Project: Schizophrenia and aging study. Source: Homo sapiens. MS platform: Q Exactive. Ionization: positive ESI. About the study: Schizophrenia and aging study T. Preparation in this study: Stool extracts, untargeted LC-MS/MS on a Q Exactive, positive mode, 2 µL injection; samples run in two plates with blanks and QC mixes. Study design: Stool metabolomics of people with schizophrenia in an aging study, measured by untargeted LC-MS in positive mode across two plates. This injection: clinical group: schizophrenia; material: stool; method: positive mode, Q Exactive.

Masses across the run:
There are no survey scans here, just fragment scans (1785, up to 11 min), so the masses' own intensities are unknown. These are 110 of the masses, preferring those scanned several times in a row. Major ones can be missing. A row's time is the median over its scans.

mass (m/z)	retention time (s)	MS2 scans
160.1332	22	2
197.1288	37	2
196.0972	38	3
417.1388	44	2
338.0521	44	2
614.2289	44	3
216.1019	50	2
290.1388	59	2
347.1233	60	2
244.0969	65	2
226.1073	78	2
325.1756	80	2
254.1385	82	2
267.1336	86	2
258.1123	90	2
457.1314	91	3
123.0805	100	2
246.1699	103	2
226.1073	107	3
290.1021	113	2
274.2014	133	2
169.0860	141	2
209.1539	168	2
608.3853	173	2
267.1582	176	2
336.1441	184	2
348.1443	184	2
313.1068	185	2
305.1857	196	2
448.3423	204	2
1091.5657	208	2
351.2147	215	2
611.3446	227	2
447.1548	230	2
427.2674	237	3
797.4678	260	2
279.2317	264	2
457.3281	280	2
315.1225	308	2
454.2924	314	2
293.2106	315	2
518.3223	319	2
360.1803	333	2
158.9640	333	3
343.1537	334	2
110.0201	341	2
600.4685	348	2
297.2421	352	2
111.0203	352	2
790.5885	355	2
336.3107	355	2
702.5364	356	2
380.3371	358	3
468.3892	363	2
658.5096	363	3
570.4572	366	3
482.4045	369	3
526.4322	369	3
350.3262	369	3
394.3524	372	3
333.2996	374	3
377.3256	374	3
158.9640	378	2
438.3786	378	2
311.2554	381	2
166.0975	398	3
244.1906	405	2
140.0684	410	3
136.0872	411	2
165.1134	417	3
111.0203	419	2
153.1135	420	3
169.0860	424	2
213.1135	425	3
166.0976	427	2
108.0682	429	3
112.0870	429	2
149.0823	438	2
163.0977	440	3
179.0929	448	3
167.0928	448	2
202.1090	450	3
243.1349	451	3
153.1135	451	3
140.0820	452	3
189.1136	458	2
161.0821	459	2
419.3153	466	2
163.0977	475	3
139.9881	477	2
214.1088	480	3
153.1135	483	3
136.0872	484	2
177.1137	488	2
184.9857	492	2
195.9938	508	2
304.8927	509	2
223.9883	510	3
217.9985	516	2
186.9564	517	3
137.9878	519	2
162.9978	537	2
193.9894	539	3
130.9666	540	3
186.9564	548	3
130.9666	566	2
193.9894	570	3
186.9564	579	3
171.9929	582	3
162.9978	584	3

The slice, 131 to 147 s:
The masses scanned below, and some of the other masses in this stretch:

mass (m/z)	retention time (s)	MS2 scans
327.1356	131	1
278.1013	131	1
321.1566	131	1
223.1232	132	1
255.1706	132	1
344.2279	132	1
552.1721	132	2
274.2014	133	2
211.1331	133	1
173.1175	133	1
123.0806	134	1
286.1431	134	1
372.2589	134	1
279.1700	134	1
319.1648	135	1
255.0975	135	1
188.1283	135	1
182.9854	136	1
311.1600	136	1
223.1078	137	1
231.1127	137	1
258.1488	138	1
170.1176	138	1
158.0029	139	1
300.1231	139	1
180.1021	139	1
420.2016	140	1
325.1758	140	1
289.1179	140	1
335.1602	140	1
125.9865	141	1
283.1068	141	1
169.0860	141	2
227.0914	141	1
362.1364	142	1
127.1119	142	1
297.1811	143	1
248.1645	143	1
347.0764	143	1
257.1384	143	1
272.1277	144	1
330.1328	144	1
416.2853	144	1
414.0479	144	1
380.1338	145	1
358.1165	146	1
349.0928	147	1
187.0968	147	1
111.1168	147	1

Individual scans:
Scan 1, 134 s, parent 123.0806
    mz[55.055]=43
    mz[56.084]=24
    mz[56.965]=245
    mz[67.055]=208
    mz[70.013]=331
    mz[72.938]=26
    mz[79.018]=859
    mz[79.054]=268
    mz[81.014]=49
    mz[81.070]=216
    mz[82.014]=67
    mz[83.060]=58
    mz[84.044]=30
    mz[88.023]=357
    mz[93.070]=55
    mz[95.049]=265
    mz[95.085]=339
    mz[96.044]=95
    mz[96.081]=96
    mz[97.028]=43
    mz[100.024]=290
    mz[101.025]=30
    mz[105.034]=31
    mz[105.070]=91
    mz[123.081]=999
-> C8H11O+; most likely C8H10O as [M+H]+. No structure assigned. Estimated probability 0.85.
Peaks:
  123.081 = C8H11O+ (precursor)
  105.070 = C8H9+ loss of H2O
  95.085 = C7H11+ loss of CO
  95.049 = C6H7O+ loss of C2H4
  93.070 = C7H9+ loss of CH2O
  81.070 = C6H9+ loss of C2H2O
  79.054 = C6H7+ loss of C2H4O
  79.018 = C5H3O+ loss of C3H8
  67.055 = C5H7+ loss of C3H4O
  55.055 = C4H7+ loss of C4H4O

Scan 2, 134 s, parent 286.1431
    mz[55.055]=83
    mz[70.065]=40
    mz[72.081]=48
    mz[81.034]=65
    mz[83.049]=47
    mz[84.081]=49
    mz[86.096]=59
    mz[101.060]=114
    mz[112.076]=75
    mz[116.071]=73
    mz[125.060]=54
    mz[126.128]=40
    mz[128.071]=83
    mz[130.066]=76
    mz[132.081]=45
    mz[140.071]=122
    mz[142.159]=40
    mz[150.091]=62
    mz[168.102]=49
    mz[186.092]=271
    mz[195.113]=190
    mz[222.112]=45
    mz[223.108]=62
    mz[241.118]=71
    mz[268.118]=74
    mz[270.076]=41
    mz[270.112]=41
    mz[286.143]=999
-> Tentative composition C17H20NO3+. A better scan would help confirm this. Estimated probability 0.58.
Peaks:
  286.143 = C17H20NO3+ (precursor)
  270.112 = C16H16NO3+ loss of CH4
  222.112 = C12H16NO3+ loss of C5H4
  186.092 = C12H12NO+
  168.102 = C9H14NO2+
  150.091 = C9H12NO+
  140.071 = C7H10NO2+
  132.081 = C9H10N+
  130.066 = C9H8N+
  128.071 = C6H10NO2+
  125.060 = C7H9O2+
  116.071 = C5H10NO2+
  112.076 = C6H10NO+
  101.060 = C5H9O2+
  86.096 = C5H12N+
  84.081 = C5H10N+
  83.049 = C5H7O+
  81.034 = C5H5O+
  72.081 = C4H10N+
  70.065 = C4H8N+
  55.055 = C4H7+

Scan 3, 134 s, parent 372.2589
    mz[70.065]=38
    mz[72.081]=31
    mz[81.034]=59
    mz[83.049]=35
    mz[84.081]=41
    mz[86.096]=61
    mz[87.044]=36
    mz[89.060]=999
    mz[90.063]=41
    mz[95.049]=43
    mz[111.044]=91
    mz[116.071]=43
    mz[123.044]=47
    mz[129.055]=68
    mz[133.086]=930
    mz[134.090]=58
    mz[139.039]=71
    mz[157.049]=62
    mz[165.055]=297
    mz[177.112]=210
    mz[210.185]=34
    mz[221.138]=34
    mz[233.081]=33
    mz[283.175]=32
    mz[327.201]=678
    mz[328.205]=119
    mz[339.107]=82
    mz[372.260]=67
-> C16H38NO8+; most likely C16H34O8 as [M+NH4]+. No structure assigned. Estimated probability 0.84.
Peaks:
  372.260 = C16H38NO8+ (precursor)
  327.201 = C14H31O8+ loss of C2H7N
  177.112 = C8H17O4+
  165.055 = C9H9O3+
  157.049 = C7H9O4+
  139.039 = C7H7O3+
  133.086 = C6H13O3+
  129.055 = C6H9O3+
  123.044 = C7H7O2+
  111.044 = C6H7O2+
  95.049 = C6H7O+
  89.060 = C4H9O2+
  81.034 = C5H5O+

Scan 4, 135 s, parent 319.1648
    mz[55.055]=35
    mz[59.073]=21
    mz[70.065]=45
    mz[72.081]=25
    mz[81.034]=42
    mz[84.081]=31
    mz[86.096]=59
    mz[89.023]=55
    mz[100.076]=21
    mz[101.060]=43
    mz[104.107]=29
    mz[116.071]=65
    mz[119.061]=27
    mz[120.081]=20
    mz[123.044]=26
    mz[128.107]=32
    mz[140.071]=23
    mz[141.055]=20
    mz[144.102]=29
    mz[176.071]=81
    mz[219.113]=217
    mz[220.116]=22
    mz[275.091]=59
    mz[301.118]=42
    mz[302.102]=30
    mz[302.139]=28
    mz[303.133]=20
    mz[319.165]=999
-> Tentative composition C17H23N2O4+. Estimated probability 0.61.
Peaks:
  319.165 = C17H23N2O4+ (precursor)
  303.133 = C16H19N2O4+ loss of CH4
  302.139 = C17H20NO4+ loss of NH3
  219.113 = C12H15N2O2+
  176.071 = C10H10NO2+
  144.102 = C7H14NO2+
  141.055 = C7H9O3+
  140.071 = C7H10NO2+
  128.107 = C7H14NO+
  123.044 = C7H7O2+
  120.081 = C8H10N+
  119.061 = C7H7N2+
  116.071 = C5H10NO2+
  104.107 = C5H14NO+
  101.060 = C5H9O2+
  100.076 = C5H10NO+
  89.023 = C3H5O3+
  86.096 = C5H12N+
  84.081 = C5H10N+
  81.034 = C5H5O+
  72.081 = C4H10N+
  70.065 = C4H8N+
  55.055 = C4H7+

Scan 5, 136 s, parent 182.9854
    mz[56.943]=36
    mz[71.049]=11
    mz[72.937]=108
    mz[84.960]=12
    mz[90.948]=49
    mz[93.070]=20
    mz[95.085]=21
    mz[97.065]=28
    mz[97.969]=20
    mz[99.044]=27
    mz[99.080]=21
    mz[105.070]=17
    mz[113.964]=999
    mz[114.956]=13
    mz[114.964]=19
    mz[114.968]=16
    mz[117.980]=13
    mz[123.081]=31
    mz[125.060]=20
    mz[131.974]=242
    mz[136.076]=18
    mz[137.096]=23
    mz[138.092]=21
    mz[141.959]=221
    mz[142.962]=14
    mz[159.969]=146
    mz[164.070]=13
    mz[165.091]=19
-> Reads as inorganic or metal-containing ion. Estimated probability 0.80.

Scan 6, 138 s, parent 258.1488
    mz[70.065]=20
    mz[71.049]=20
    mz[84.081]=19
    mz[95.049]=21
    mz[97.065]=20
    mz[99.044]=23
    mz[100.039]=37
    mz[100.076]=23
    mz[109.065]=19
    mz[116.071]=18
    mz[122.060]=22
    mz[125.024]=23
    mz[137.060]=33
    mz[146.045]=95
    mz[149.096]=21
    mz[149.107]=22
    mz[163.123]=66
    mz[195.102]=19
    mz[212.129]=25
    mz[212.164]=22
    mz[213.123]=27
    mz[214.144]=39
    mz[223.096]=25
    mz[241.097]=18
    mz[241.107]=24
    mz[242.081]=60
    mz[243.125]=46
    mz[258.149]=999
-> Tentative composition C16H20NO2+. Estimated probability 0.68.
Peaks:
  258.149 = C16H20NO2+ (precursor)
  243.125 = C15H17NO2+•
  149.096 = C10H13O+
  137.060 = C8H9O2+
  122.060 = C7H8NO+
  116.071 = C5H10NO2+
  109.065 = C7H9O+
  100.076 = C5H10NO+
  100.039 = C4H6NO2+
  99.044 = C5H7O2+
  97.065 = C6H9O+
  95.049 = C6H7O+
  84.081 = C5H10N+
  71.049 = C4H7O+
  70.065 = C4H8N+

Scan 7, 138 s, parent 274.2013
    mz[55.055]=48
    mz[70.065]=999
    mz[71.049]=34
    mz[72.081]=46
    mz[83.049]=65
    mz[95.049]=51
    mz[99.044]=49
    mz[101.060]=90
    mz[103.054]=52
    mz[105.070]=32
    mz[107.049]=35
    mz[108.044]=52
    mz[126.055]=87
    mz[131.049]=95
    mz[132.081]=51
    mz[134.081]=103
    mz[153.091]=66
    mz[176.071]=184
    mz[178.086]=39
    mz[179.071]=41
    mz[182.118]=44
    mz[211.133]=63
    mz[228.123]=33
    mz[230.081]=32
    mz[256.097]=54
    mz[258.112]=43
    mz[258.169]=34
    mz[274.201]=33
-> C14H28NO4+; most likely C14H27NO4 as [M+H]+. No structure assigned. Estimated probability 0.75.
Peaks:
  274.201 = C14H28NO4+ (precursor)
  211.133 = C12H19O3+
  134.081 = C5H12NO3+
  132.081 = C9H10N+
  131.049 = C9H7O+
  126.055 = C6H8NO2+
  108.044 = C6H6NO+
  103.054 = C8H7+
  101.060 = C5H9O2+
  99.044 = C5H7O2+
  95.049 = C6H7O+
  83.049 = C5H7O+
  72.081 = C4H10N+
  70.065 = C4H8N+
  55.055 = C4H7+

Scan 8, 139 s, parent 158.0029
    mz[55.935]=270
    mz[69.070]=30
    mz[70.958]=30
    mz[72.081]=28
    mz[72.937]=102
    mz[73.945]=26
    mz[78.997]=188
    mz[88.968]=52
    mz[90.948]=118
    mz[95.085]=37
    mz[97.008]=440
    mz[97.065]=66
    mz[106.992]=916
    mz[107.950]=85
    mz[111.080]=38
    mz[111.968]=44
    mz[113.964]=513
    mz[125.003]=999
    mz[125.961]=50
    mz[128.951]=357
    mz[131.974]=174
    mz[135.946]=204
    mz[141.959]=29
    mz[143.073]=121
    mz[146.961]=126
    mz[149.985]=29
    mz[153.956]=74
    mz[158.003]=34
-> Reads as iron adduct ion (FeC5H10O2+). A better scan would help confirm this. Estimated probability 0.95.

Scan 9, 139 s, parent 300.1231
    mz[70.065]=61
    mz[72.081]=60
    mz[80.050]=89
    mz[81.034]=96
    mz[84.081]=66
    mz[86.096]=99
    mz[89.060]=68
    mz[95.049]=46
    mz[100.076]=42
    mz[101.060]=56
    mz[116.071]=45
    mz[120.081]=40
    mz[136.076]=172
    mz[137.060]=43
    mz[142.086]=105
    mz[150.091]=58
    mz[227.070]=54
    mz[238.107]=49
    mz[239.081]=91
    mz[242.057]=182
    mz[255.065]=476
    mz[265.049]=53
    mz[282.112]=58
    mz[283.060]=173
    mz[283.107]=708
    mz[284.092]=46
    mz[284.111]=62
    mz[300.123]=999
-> Tentative composition C17H18NO4+. Estimated probability 0.61.
Chance of each structure for C17H17NO4 [M+H]+:
  0.21 Cc1ccc(C=C2Oc3c(ccc(O)c3CN(C)C)C2=O)o1
  0.11 Cc1cc(O)c(CN(C)C)c2c1C(=O)C(=Cc1ccco1)O2
  0.68 other
Peaks:
  300.123 = C17H18NO4+ (precursor)
  284.092 = C16H14NO4+ loss of CH4
  282.112 = C17H16NO3+ loss of H2O
  255.065 = C15H11O4+ loss of C2H7N
  242.057 = C14H10O4+•
  227.070 = C14H11O3+ loss of C3H7NO
  150.091 = C9H12NO+
  142.086 = C7H12NO2+
  137.060 = C8H9O2+
  136.076 = C8H10NO+
  120.081 = C8H10N+
  116.071 = C5H10NO2+
  101.060 = C5H9O2+
  100.076 = C5H10NO+
  95.049 = C6H7O+
  86.096 = C5H12N+
  84.081 = C5H10N+
  81.034 = C5H5O+
  80.050 = C5H6N+
  72.081 = C4H10N+
  70.065 = C4H8N+

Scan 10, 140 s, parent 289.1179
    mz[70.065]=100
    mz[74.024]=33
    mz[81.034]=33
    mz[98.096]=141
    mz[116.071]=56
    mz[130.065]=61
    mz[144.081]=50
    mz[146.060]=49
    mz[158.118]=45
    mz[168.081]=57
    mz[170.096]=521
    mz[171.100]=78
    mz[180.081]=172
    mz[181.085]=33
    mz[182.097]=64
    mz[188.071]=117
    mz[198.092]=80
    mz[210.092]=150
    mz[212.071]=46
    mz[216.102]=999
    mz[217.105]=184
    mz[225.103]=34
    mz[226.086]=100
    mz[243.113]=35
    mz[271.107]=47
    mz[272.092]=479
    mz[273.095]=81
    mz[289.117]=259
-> [M+H]+ of C15H16N2O4; best candidate, uncertain: O=C(O)CCC1NC(C(=O)O)Cc2c1[nH]c1ccccc21. Estimated probability 0.56.
Chance of each structure for C15H16N2O4 [M+H]+:
  0.56 O=C(O)CCC1NC(C(=O)O)Cc2c1[nH]c1ccccc21
  0.04 O=C(O)CCC1(C(=O)O)NCCc2c1[nH]c1ccccc21
  0.40 other
Peaks:
  289.117 = C15H17N2O4+ (precursor)
  272.092 = C15H14NO4+ loss of NH3
  271.107 = C15H15N2O3+ loss of H2O
  226.086 = C14H12NO2+ loss of CH5NO2
  216.102 = C13H14NO2+ loss of C2H3NO2
  212.071 = C13H10NO2+ loss of C2H7NO2
  210.092 = C14H12NO+ loss of CH5NO3
  198.092 = C13H12NO+ loss of C2H5NO3
  188.071 = C11H10NO2+
  182.097 = C13H12N+
  180.081 = C13H10N+
  170.096 = C12H12N+
  168.081 = C12H10N+
  146.060 = C9H8NO+
  144.081 = C10H10N+
  130.065 = C9H8N+
  116.071 = C5H10NO2+
  98.096 = C6H12N+
  70.065 = C4H8N+

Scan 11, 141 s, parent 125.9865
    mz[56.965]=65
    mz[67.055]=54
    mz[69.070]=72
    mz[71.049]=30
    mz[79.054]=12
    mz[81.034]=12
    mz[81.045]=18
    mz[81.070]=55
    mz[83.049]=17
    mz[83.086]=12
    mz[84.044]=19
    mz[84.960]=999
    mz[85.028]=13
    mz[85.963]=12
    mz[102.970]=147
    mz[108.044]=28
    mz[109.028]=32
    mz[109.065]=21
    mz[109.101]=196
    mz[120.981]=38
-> Reads as calcium adduct ion (CaC3H4NO2+). Estimated probability 0.79.

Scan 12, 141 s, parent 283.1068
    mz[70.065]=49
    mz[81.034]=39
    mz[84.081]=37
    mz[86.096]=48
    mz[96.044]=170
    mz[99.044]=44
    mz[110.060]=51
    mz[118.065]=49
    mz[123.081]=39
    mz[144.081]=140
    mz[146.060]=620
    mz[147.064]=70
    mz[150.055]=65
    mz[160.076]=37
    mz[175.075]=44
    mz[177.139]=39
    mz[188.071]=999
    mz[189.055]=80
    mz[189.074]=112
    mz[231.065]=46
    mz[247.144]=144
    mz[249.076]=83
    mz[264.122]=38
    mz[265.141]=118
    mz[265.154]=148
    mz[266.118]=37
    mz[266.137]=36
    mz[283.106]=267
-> By mass alone: 144.081 C10H10N+, 110.060 C6H8NO+, 96.044 C5H6NO+.

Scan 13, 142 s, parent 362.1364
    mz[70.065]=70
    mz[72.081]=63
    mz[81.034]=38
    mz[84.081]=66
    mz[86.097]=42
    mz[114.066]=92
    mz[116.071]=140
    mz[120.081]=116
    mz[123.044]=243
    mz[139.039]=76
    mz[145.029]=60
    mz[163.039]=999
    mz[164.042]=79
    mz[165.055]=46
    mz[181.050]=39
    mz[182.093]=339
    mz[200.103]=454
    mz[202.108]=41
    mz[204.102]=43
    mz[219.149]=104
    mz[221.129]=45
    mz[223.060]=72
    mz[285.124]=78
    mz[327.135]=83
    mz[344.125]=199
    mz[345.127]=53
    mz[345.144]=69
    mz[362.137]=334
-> By mass alone: 139.039 C7H7O3+, 123.044 C7H7O2+, 120.081 C8H10N+, 116.071 C5H10NO2+, 114.066 C4H8N3O+, 84.081 C5H10N+, 72.081 C4H10N+, 70.065 C4H8N+.

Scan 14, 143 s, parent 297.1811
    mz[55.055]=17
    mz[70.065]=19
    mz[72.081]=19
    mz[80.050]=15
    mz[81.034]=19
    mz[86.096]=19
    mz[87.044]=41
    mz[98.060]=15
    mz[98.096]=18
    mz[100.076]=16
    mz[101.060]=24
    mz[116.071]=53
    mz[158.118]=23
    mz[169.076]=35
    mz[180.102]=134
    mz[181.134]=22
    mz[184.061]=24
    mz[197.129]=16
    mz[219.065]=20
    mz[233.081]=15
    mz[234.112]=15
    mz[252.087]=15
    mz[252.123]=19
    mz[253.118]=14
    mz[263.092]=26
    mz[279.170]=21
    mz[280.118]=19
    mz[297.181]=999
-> Tentative composition C15H25N2O4+. Estimated probability 0.57.
Peaks:
  297.181 = C15H25N2O4+ (precursor)
  279.170 = C15H23N2O3+ loss of H2O
  253.118 = C12H17N2O4+ loss of C3H8
  252.123 = C13H18NO4+ loss of C2H7N
  234.112 = C13H16NO3+
  197.129 = C10H17N2O2+
  184.061 = C8H10NO4+
  181.134 = C10H17N2O+
  180.102 = C10H14NO2+
  158.118 = C8H16NO2+
  116.071 = C5H10NO2+
  101.060 = C5H9O2+
  100.076 = C5H10NO+
  98.096 = C6H12N+
  98.060 = C5H8NO+
  87.044 = C4H7O2+
  86.096 = C5H12N+
  81.034 = C5H5O+
  80.050 = C5H6N+
  72.081 = C4H10N+
  70.065 = C4H8N+
  55.055 = C4H7+

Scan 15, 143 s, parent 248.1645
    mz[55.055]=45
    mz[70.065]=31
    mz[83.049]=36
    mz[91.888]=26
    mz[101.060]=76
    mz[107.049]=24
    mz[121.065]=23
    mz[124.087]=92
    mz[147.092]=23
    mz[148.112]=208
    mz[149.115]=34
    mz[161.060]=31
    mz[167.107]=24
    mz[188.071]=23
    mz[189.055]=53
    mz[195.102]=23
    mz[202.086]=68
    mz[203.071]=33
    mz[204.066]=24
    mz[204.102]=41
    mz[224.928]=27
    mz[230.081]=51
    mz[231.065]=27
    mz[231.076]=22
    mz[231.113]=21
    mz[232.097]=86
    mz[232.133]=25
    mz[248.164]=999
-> Tentative composition C15H22NO2+.

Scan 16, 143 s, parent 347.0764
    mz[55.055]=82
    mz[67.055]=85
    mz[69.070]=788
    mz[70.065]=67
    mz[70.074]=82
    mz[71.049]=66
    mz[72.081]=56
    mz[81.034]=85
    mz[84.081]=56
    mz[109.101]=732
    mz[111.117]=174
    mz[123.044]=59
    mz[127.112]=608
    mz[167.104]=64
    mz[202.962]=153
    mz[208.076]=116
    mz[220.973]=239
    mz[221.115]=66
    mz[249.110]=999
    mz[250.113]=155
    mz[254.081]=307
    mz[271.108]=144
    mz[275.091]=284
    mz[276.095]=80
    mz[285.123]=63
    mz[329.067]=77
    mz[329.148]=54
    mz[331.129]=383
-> C12H20NaO8S+; most likely C12H20O8S as [M+Na]+. No structure assigned. Estimated probability 0.82.
Peaks:
  329.067 = C12H18NaO7S+ loss of H2O
  249.110 = C12H18NaO4+ loss of H2O4S
  221.115 = C11H18NaO3+
  220.973 = C4H6NaO7S+
  202.962 = C4H4NaO6S+
  167.104 = C8H16NaO2+
  127.112 = C8H15O+
  123.044 = C7H7O2+
  111.117 = C8H15+
  109.101 = C8H13+
  81.034 = C5H5O+
  71.049 = C4H7O+
  69.070 = C5H9+
  67.055 = C5H7+
  55.055 = C4H7+

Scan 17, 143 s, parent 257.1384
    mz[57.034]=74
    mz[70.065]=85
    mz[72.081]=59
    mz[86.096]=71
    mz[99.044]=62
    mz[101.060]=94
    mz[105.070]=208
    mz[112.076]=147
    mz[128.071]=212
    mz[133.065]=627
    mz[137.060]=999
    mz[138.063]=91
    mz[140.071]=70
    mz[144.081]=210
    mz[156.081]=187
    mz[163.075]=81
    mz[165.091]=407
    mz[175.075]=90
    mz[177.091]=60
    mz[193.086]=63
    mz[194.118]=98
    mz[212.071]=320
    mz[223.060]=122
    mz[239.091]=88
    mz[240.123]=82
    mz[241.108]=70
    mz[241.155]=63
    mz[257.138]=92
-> Tentative composition C13H21O5+. Estimated probability 0.61.
Peaks:
  257.138 = C13H21O5+ (precursor)
  241.108 = C12H17O5+ loss of CH4
  193.086 = C11H13O3+
  177.091 = C11H13O2+
  175.075 = C11H11O2+
  165.091 = C10H13O2+ loss of C3H8O3
  163.075 = C10H11O2+
  137.060 = C8H9O2+
  133.065 = C9H9O+
  105.070 = C8H9+
  101.060 = C5H9O2+
  99.044 = C5H7O2+
  57.034 = C3H5O+

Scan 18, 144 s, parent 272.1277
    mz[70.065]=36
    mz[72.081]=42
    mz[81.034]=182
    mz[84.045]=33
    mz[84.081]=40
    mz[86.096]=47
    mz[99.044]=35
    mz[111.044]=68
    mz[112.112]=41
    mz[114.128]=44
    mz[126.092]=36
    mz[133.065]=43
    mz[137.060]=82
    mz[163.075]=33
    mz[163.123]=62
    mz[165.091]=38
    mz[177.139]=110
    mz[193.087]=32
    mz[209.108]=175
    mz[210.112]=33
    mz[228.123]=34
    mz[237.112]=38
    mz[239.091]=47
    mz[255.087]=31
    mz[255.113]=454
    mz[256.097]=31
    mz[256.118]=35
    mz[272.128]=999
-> Composition C16H18NO3+; not identified further. A better scan would help confirm this.

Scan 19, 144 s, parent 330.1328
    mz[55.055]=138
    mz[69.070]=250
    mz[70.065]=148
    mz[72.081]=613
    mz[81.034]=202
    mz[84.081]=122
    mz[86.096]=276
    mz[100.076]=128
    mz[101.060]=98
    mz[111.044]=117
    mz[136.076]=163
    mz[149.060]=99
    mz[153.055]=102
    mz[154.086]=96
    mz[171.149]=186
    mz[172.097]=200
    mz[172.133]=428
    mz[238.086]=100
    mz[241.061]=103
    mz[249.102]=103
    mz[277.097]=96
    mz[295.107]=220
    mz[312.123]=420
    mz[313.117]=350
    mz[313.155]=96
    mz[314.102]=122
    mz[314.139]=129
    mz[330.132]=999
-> Tentative composition C18H20NO5+. A better scan would help confirm this. Estimated probability 0.56.
Peaks:
  330.132 = C18H20NO5+ (precursor)
  314.102 = C17H16NO5+ loss of CH4
  312.123 = C18H18NO4+ loss of H2O
  238.086 = C15H12NO2+ loss of C3H8O3
  172.097 = C8H14NO3+
  154.086 = C8H12NO2+
  153.055 = C8H9O3+
  149.060 = C9H9O2+
  136.076 = C8H10NO+
  111.044 = C6H7O2+
  101.060 = C5H9O2+
  100.076 = C5H10NO+
  86.096 = C5H12N+
  84.081 = C5H10N+
  81.034 = C5H5O+
  72.081 = C4H10N+
  70.065 = C4H8N+
  69.070 = C5H9+
  55.055 = C4H7+

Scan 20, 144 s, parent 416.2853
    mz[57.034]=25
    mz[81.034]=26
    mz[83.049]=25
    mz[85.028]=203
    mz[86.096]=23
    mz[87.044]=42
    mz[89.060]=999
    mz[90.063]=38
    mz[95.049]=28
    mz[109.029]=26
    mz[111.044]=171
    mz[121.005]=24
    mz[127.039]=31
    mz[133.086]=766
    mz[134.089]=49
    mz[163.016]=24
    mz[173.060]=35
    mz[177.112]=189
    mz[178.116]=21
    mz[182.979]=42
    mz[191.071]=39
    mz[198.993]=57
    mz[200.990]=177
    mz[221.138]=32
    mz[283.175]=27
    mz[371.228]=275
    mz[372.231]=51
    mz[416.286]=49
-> C18H42NO9+; most likely C18H38O9 as [M+NH4]+. No structure assigned. Estimated probability 0.81.
Chance of each structure for C18H38O9 [M+NH4]+:
  0.41 3,6,9,12,15,18,21,24-octaoxahexacosan-1-ol, CCOCCOCCOCCOCCOCCOCCOCCOCCO
  0.59 other
Peaks:
  416.286 = C18H42NO9+ (precursor)
  371.228 = C16H35O9+ loss of C2H7N
  177.112 = C8H17O4+
  133.086 = C6H13O3+
  111.044 = C6H7O2+
  89.060 = C4H9O2+
  87.044 = C4H7O2+
  85.028 = C4H5O2+

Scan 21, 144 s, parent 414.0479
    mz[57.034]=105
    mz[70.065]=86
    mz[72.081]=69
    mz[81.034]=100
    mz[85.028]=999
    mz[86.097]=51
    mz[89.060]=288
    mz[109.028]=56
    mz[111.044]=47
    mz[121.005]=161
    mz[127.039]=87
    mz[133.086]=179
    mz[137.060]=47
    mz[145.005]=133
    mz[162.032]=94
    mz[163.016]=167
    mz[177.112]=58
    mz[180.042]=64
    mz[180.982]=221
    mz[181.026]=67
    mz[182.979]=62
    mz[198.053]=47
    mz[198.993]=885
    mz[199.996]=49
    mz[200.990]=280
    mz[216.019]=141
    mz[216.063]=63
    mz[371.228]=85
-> Likely Sucralose, OCC1OC(OC2(CCl)OC(CCl)C(O)C2O)C(O)C(O)C1Cl or a close isomer (C12H19Cl3O8, [M+NH4]+). Estimated probability 0.86.
Chance of each structure for C12H19Cl3O8 [M+NH4]+:
  0.45 Sucralose, OCC1OC(OC2(CCl)OC(CCl)C(O)C2O)C(O)C(O)C1Cl
  0.08 OCC1OC(CCl)(OC2OC(CCl)C(Cl)C(O)C2O)C(O)C1O
  0.06 OC1C(CCl)OC(OC2(CCl)OC(CCl)C(O)C2O)C(O)C1O
  0.05 OCC1(OC2OC(CCl)C(Cl)C(O)C2O)OC(CCl)C(O)C1O
  0.36 other
Peaks:
  216.063 = C6H15ClNO5+
  216.019 = C6H12Cl2NO3+
  198.993 = C6H9Cl2O3+
  198.053 = C6H13ClNO4+
  181.026 = C6H10ClO4+
  180.982 = C6H7Cl2O2+
  180.042 = C6H11ClNO3+
  177.112 = C8H17O4+
  163.016 = C6H8ClO3+
  162.032 = C6H9ClNO2+
  145.005 = C6H6ClO2+
  137.060 = C8H9O2+
  133.086 = C6H13O3+
  127.039 = C6H7O3+
  121.005 = C4H6ClO2+
  111.044 = C6H7O2+
  109.028 = C6H5O2+
  89.060 = C4H9O2+
  85.028 = C4H5O2+
  81.034 = C5H5O+
  57.034 = C3H5O+

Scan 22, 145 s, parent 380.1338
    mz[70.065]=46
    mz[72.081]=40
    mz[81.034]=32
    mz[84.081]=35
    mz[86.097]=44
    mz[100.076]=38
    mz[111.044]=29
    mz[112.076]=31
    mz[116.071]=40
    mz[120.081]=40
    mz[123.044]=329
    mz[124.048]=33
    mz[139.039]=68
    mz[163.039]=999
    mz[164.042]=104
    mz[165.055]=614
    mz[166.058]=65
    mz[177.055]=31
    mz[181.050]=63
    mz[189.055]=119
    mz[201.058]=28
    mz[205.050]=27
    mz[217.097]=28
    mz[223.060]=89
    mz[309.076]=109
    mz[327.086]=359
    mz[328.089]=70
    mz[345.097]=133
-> C18H22NO8+; most likely C18H18O8 as [M+NH4]+. No structure assigned. Estimated probability 0.97.
Peaks:
  345.097 = C18H17O7+ loss of H2O + NH3
  327.086 = C18H15O6+ loss of 2 H2O + NH3
  309.076 = C18H13O5+
  223.060 = C11H11O5+
  189.055 = C11H9O3+
  181.050 = C9H9O4+
  165.055 = C9H9O3+
  163.039 = C9H7O3+
  139.039 = C7H7O3+
  123.044 = C7H7O2+

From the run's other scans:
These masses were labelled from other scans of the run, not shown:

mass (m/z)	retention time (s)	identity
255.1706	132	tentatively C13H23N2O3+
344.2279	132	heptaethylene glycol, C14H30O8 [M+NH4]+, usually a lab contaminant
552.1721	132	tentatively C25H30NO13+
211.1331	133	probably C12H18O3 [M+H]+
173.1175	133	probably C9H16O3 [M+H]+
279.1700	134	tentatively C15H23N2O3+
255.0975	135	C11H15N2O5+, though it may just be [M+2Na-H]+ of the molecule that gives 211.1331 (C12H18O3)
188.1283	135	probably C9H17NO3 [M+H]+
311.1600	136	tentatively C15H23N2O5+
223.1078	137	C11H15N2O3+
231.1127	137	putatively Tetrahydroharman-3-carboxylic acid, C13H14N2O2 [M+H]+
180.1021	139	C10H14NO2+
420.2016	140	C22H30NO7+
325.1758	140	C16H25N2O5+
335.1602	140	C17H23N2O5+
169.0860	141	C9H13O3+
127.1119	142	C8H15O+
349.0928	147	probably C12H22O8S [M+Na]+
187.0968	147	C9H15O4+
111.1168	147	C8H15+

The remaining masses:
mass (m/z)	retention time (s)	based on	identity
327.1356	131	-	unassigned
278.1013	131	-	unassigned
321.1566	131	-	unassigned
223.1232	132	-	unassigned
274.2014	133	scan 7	probably C14H27NO4 [M+H]+
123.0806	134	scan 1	probably C8H10O [M+H]+
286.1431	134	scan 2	tentatively C17H20NO3+
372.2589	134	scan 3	probably C16H34O8 [M+NH4]+, in a PEG-type series, so probably a contaminant
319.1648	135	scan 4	tentatively C17H23N2O4+
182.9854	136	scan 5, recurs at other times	probably an inorganic or metal-containing ion (perhaps background, or a peak's tail)
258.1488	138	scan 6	tentatively C16H20NO2+
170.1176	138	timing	probably [M+H-H2O]+ of the molecule that gives 188.1283 (C9H17NO3)
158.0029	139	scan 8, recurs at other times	probably an iron adduct ion (perhaps background, or a peak's tail)
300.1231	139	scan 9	tentatively C17H18NO4+
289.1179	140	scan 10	tentatively O=C(O)CCC1NC(C(=O)O)Cc2c1[nH]c1ccccc21, C15H16N2O4 [M+H]+
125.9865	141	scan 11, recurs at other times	probably a calcium adduct ion (perhaps background, or a peak's tail)
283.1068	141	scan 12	unassigned
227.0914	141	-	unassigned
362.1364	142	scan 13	unassigned
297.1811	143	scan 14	tentatively C15H25N2O4+
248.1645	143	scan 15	tentatively C15H22NO2+
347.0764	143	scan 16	probably C12H20O8S [M+Na]+
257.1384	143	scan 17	tentatively C13H21O5+
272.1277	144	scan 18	probably C16H18NO3+
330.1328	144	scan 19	tentatively C18H20NO5+
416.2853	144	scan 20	probably C18H38O9 [M+NH4]+, in a PEG-type series, so probably a contaminant
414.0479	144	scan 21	likely Sucralose or an isomer, C12H19Cl3O8 [M+NH4]+
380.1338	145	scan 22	probably C18H18O8 [M+NH4]+
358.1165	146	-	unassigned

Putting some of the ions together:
- At 135 s, 2 masses probably come from one molecule, C9H17NO3: 188.1283 [M+H]+ and 170.1176 [M+H-H2O]+.